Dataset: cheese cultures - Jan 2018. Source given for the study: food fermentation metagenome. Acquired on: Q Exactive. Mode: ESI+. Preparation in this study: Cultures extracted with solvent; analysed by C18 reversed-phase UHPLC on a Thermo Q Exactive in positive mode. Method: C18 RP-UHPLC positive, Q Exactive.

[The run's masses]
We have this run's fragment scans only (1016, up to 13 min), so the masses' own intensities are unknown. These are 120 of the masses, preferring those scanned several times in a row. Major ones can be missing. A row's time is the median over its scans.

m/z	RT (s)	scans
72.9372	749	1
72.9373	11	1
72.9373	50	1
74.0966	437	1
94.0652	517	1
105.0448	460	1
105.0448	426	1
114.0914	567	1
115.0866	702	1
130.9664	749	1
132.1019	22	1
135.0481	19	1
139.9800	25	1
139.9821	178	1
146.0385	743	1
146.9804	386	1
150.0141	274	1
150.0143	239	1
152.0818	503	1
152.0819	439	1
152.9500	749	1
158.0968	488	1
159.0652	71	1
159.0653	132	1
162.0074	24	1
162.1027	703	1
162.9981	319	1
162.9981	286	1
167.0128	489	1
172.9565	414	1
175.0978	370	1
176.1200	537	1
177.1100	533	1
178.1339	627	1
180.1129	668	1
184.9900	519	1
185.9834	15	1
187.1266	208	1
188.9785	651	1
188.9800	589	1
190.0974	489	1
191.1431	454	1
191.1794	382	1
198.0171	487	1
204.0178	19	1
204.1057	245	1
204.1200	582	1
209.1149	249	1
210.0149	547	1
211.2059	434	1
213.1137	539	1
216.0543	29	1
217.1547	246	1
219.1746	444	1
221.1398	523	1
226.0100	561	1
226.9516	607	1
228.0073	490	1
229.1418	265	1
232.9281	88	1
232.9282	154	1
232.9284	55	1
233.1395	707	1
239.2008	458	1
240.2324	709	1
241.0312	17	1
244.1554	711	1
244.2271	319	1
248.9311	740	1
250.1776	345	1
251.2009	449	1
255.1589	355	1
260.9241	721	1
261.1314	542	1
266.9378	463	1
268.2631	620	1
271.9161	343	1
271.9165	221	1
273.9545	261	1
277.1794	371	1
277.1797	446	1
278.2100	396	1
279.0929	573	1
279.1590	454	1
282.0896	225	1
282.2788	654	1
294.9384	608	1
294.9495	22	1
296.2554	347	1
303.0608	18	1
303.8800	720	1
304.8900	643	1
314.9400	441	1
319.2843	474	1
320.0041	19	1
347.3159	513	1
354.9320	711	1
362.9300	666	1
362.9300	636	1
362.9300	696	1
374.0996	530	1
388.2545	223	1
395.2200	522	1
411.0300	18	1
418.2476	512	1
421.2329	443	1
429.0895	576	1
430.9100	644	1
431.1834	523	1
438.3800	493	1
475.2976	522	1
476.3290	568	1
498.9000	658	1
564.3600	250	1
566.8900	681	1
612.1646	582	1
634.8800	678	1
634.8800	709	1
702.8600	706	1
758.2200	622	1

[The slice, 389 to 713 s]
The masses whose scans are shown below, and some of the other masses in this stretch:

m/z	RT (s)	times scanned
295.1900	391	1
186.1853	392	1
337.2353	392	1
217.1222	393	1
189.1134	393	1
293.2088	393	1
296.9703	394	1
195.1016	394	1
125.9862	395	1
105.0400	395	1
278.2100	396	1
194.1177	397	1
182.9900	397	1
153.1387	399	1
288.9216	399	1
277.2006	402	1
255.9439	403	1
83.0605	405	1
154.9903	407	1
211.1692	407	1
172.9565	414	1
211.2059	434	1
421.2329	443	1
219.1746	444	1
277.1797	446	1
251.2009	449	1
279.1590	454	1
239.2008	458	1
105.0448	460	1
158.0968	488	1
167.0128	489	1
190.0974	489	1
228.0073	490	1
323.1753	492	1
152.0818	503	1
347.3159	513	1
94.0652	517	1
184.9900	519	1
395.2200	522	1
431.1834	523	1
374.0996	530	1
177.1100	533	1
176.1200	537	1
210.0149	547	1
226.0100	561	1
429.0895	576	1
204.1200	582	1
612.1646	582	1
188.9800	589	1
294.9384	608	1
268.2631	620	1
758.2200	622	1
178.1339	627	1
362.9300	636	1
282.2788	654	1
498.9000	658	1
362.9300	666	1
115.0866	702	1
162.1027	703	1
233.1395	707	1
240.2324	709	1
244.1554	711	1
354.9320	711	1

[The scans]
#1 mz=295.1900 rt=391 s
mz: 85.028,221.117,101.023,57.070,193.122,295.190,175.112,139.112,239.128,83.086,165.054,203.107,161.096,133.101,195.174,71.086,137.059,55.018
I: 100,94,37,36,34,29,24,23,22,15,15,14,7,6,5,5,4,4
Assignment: C17H27O4+; most likely C17H26O4 as [M+H]+. No structure assigned. Confidence 0.88.
Peak formulas, by exact mass: 295.190 = C17H27O4+ (precursor); 239.128 = C13H19O4+; 221.117 = C13H17O3+; 195.174 = C13H23O+; 193.122 = C12H17O2+; 175.112 = C12H15O+; 165.054 = C9H9O3+; 161.096 = C11H13O+; 139.112 = C9H15O+; 137.059 = C8H9O2+; 133.101 = C10H13+; 101.023 = C4H5O3+; 85.028 = C4H5O2+; 83.086 = C6H11+; 71.086 = C5H11+; 57.070 = C4H9+; 55.018 = C3H3O+

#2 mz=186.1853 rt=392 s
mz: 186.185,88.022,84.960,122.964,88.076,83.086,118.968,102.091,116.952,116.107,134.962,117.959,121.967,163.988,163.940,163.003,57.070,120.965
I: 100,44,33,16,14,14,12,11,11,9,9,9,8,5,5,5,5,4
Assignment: C11H24NO+; most likely C11H23NO as [M+H]+. No structure assigned.

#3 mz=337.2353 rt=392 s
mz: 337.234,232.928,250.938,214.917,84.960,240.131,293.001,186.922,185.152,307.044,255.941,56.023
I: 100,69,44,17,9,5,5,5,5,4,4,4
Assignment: Best ion formula, uncertain: C18H34NaO4+. This ion alone may not settle the call. Some main peaks are unassigned, so the spectrum may be mixed.

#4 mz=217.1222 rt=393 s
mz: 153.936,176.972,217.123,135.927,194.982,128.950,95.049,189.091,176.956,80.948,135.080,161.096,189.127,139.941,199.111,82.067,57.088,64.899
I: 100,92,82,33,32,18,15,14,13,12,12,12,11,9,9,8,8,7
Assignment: Ion formula C14H17O2+; adduct and structure open. This scan alone may not settle the call.

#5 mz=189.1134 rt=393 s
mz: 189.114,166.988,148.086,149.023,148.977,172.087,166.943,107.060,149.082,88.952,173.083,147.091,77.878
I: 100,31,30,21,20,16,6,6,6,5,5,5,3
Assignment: Ion formula C10H13N4+; adduct and structure open. This scan alone may not settle the call.

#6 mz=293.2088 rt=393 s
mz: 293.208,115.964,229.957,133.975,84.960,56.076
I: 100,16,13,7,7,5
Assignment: Ion formula C16H30NaO3+; adduct and structure open. This ion alone may not settle the call.

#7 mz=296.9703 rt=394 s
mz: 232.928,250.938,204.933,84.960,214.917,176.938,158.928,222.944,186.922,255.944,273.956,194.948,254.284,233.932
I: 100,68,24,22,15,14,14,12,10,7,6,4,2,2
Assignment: Reads as inorganic or metal-containing ion. Confidence 0.80.

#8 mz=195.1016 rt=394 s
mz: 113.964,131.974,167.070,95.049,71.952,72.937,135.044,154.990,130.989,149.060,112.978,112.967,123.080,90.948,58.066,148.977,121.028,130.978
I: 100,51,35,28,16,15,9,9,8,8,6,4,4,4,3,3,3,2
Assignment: C11H15O3+; most likely C11H14O3 as [M+H]+. No structure assigned. Some main peaks are unassigned, so the spectrum may be mixed.

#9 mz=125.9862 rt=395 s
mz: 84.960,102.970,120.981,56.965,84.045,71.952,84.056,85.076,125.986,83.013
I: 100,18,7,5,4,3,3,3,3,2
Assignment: Likely calcium adduct ion: CaC3H4NO2+. Confidence 0.65.

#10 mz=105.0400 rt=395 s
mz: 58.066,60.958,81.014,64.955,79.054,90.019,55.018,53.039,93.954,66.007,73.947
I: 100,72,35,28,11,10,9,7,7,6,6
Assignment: Unknown.

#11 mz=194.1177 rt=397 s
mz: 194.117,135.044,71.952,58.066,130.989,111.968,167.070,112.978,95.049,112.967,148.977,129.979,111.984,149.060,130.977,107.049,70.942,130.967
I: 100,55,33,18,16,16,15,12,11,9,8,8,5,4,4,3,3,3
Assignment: C11H16NO2+; most likely C11H16NO2 as [M]+. No structure assigned.

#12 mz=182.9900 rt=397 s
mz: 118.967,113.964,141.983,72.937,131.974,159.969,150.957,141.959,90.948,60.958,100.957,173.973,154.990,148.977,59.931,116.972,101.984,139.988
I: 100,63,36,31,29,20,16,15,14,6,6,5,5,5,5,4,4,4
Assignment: Reads as inorganic or metal-containing ion. Confidence 0.80.

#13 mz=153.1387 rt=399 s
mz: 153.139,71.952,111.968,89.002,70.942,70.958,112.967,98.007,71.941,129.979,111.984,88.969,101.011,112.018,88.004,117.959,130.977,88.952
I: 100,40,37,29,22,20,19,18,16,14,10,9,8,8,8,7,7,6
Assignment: Best ion formula, uncertain: C9H17N2+. This ion alone may not settle the call. Some main peaks are unassigned, so the spectrum may be mixed.

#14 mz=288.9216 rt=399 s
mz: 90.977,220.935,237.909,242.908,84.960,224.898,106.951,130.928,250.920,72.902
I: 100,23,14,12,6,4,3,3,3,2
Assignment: Reads as inorganic or metal-containing ion. Confidence 0.80.

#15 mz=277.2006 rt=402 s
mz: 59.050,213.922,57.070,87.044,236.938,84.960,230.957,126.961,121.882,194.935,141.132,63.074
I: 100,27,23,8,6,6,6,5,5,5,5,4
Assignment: Best ion formula, uncertain: C14H29O5+. Confidence 0.66.
Peak formulas, by exact mass: 87.044 = C4H7O2+; 59.050 = C3H7O+; 57.070 = C4H9+

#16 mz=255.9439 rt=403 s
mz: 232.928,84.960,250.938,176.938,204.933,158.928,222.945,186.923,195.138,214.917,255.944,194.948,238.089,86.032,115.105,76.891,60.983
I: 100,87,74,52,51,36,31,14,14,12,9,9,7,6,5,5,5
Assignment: Reads as inorganic or metal-containing ion. Confidence 0.80.

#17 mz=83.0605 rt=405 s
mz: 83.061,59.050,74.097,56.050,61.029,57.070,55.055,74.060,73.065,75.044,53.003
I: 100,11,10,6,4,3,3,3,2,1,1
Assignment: Best ion formula, uncertain: C4H7N2+.

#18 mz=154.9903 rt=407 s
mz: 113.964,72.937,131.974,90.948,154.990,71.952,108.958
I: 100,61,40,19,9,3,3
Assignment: Reads as inorganic or metal-containing ion. Confidence 0.80.

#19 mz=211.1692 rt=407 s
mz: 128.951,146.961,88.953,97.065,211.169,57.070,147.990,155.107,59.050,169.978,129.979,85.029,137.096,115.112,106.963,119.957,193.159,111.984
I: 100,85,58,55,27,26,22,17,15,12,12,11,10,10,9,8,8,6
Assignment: C13H23O2+; most likely C13H22O2 as [M+H]+. No structure assigned. Some main peaks are unassigned, so the spectrum may be mixed.

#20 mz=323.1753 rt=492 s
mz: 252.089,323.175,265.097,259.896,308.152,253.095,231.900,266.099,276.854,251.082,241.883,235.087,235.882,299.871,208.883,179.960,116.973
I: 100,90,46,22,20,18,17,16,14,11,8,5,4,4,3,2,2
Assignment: C20H23N2O2+; most likely C20H22N2O2 as [M+H]+. No structure assigned. Confidence 0.96. Likely class: Anthracenes.
Peak formulas, by exact mass: 323.175 = C20H23N2O2+ (precursor); 308.152 = C19H20N2O2+•; 265.097 = C16H13N2O2+; 252.089 = C15H12N2O2+•; 251.082 = C15H11N2O2+; 235.087 = C15H11N2O+

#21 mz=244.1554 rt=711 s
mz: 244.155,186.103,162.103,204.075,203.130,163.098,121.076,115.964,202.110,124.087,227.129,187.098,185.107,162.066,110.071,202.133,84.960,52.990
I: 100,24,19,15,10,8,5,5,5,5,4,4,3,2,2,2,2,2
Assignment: Ion formula C13H18N5+; adduct and structure open. This ion alone may not settle the call. Confidence 0.96.
Peak formulas, by exact mass: 244.155 = C13H18N5+ (precursor); 227.129 = C13H15N4+; 203.130 = C11H15N4+; 187.098 = C10H11N4+; 186.103 = C11H12N3+; 185.107 = C12H13N2+; 163.098 = C8H11N4+; 162.103 = C9H12N3+; 124.087 = C6H10N3+; 121.076 = C7H9N2+; 110.071 = C5H8N3+

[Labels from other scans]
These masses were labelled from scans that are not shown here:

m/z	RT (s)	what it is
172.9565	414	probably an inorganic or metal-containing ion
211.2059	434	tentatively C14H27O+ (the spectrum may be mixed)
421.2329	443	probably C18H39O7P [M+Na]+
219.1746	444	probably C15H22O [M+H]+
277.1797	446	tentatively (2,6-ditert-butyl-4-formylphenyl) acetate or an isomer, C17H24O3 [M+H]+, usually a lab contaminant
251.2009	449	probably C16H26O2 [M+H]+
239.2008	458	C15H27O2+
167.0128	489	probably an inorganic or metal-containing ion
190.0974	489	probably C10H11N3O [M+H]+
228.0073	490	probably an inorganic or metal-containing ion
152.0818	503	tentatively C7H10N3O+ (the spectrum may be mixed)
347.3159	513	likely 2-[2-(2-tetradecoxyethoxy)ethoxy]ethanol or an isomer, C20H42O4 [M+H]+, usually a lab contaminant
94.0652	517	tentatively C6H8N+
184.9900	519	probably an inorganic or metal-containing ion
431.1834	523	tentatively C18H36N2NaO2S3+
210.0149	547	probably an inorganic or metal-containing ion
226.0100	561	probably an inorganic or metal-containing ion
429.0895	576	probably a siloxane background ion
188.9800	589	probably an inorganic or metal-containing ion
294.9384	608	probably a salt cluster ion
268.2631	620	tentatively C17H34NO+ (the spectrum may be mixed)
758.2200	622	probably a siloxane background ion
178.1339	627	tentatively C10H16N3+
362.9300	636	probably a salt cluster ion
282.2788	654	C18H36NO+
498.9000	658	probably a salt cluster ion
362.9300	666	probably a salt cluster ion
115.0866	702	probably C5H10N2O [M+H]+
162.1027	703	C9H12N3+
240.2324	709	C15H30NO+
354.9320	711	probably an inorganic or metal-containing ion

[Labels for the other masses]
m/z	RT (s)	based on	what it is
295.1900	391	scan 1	probably C17H26O4 [M+H]+
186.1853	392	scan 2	probably C11H23NO [M+H]+
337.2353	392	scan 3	tentatively C18H34NaO4+ (the spectrum may be mixed)
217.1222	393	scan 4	probably C14H17O2+
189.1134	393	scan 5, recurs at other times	probably C10H13N4+ (perhaps background, or a peak's tail)
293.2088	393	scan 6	probably C16H30NaO3+
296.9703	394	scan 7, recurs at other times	probably an inorganic or metal-containing ion (perhaps background, or a peak's tail)
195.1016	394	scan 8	probably C11H14O3 [M+H]+ (the spectrum may be mixed)
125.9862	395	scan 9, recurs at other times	probably a calcium adduct ion (perhaps background, or a peak's tail)
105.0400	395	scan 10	unknown
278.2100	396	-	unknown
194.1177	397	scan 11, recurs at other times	probably C11H16NO2 [M]+ (perhaps background, or a peak's tail)
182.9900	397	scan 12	probably an inorganic or metal-containing ion
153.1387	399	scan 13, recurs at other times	tentatively C9H17N2+ (the spectrum may be mixed) (perhaps background, or a peak's tail)
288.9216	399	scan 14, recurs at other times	probably an inorganic or metal-containing ion (perhaps background, or a peak's tail)
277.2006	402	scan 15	tentatively C14H29O5+
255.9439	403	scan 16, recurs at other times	probably an inorganic or metal-containing ion (perhaps background, or a peak's tail)
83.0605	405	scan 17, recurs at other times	tentatively C4H7N2+ (perhaps background, or a peak's tail)
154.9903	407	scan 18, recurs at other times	probably an inorganic or metal-containing ion (perhaps background, or a peak's tail)
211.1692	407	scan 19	probably C13H22O2 [M+H]+ (the spectrum may be mixed)
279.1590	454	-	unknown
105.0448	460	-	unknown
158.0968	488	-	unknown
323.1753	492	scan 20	probably C20H22N2O2 [M+H]+
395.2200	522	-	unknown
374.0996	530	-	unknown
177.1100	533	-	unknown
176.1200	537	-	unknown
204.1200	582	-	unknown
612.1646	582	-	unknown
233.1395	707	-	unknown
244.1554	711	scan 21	probably C13H18N5+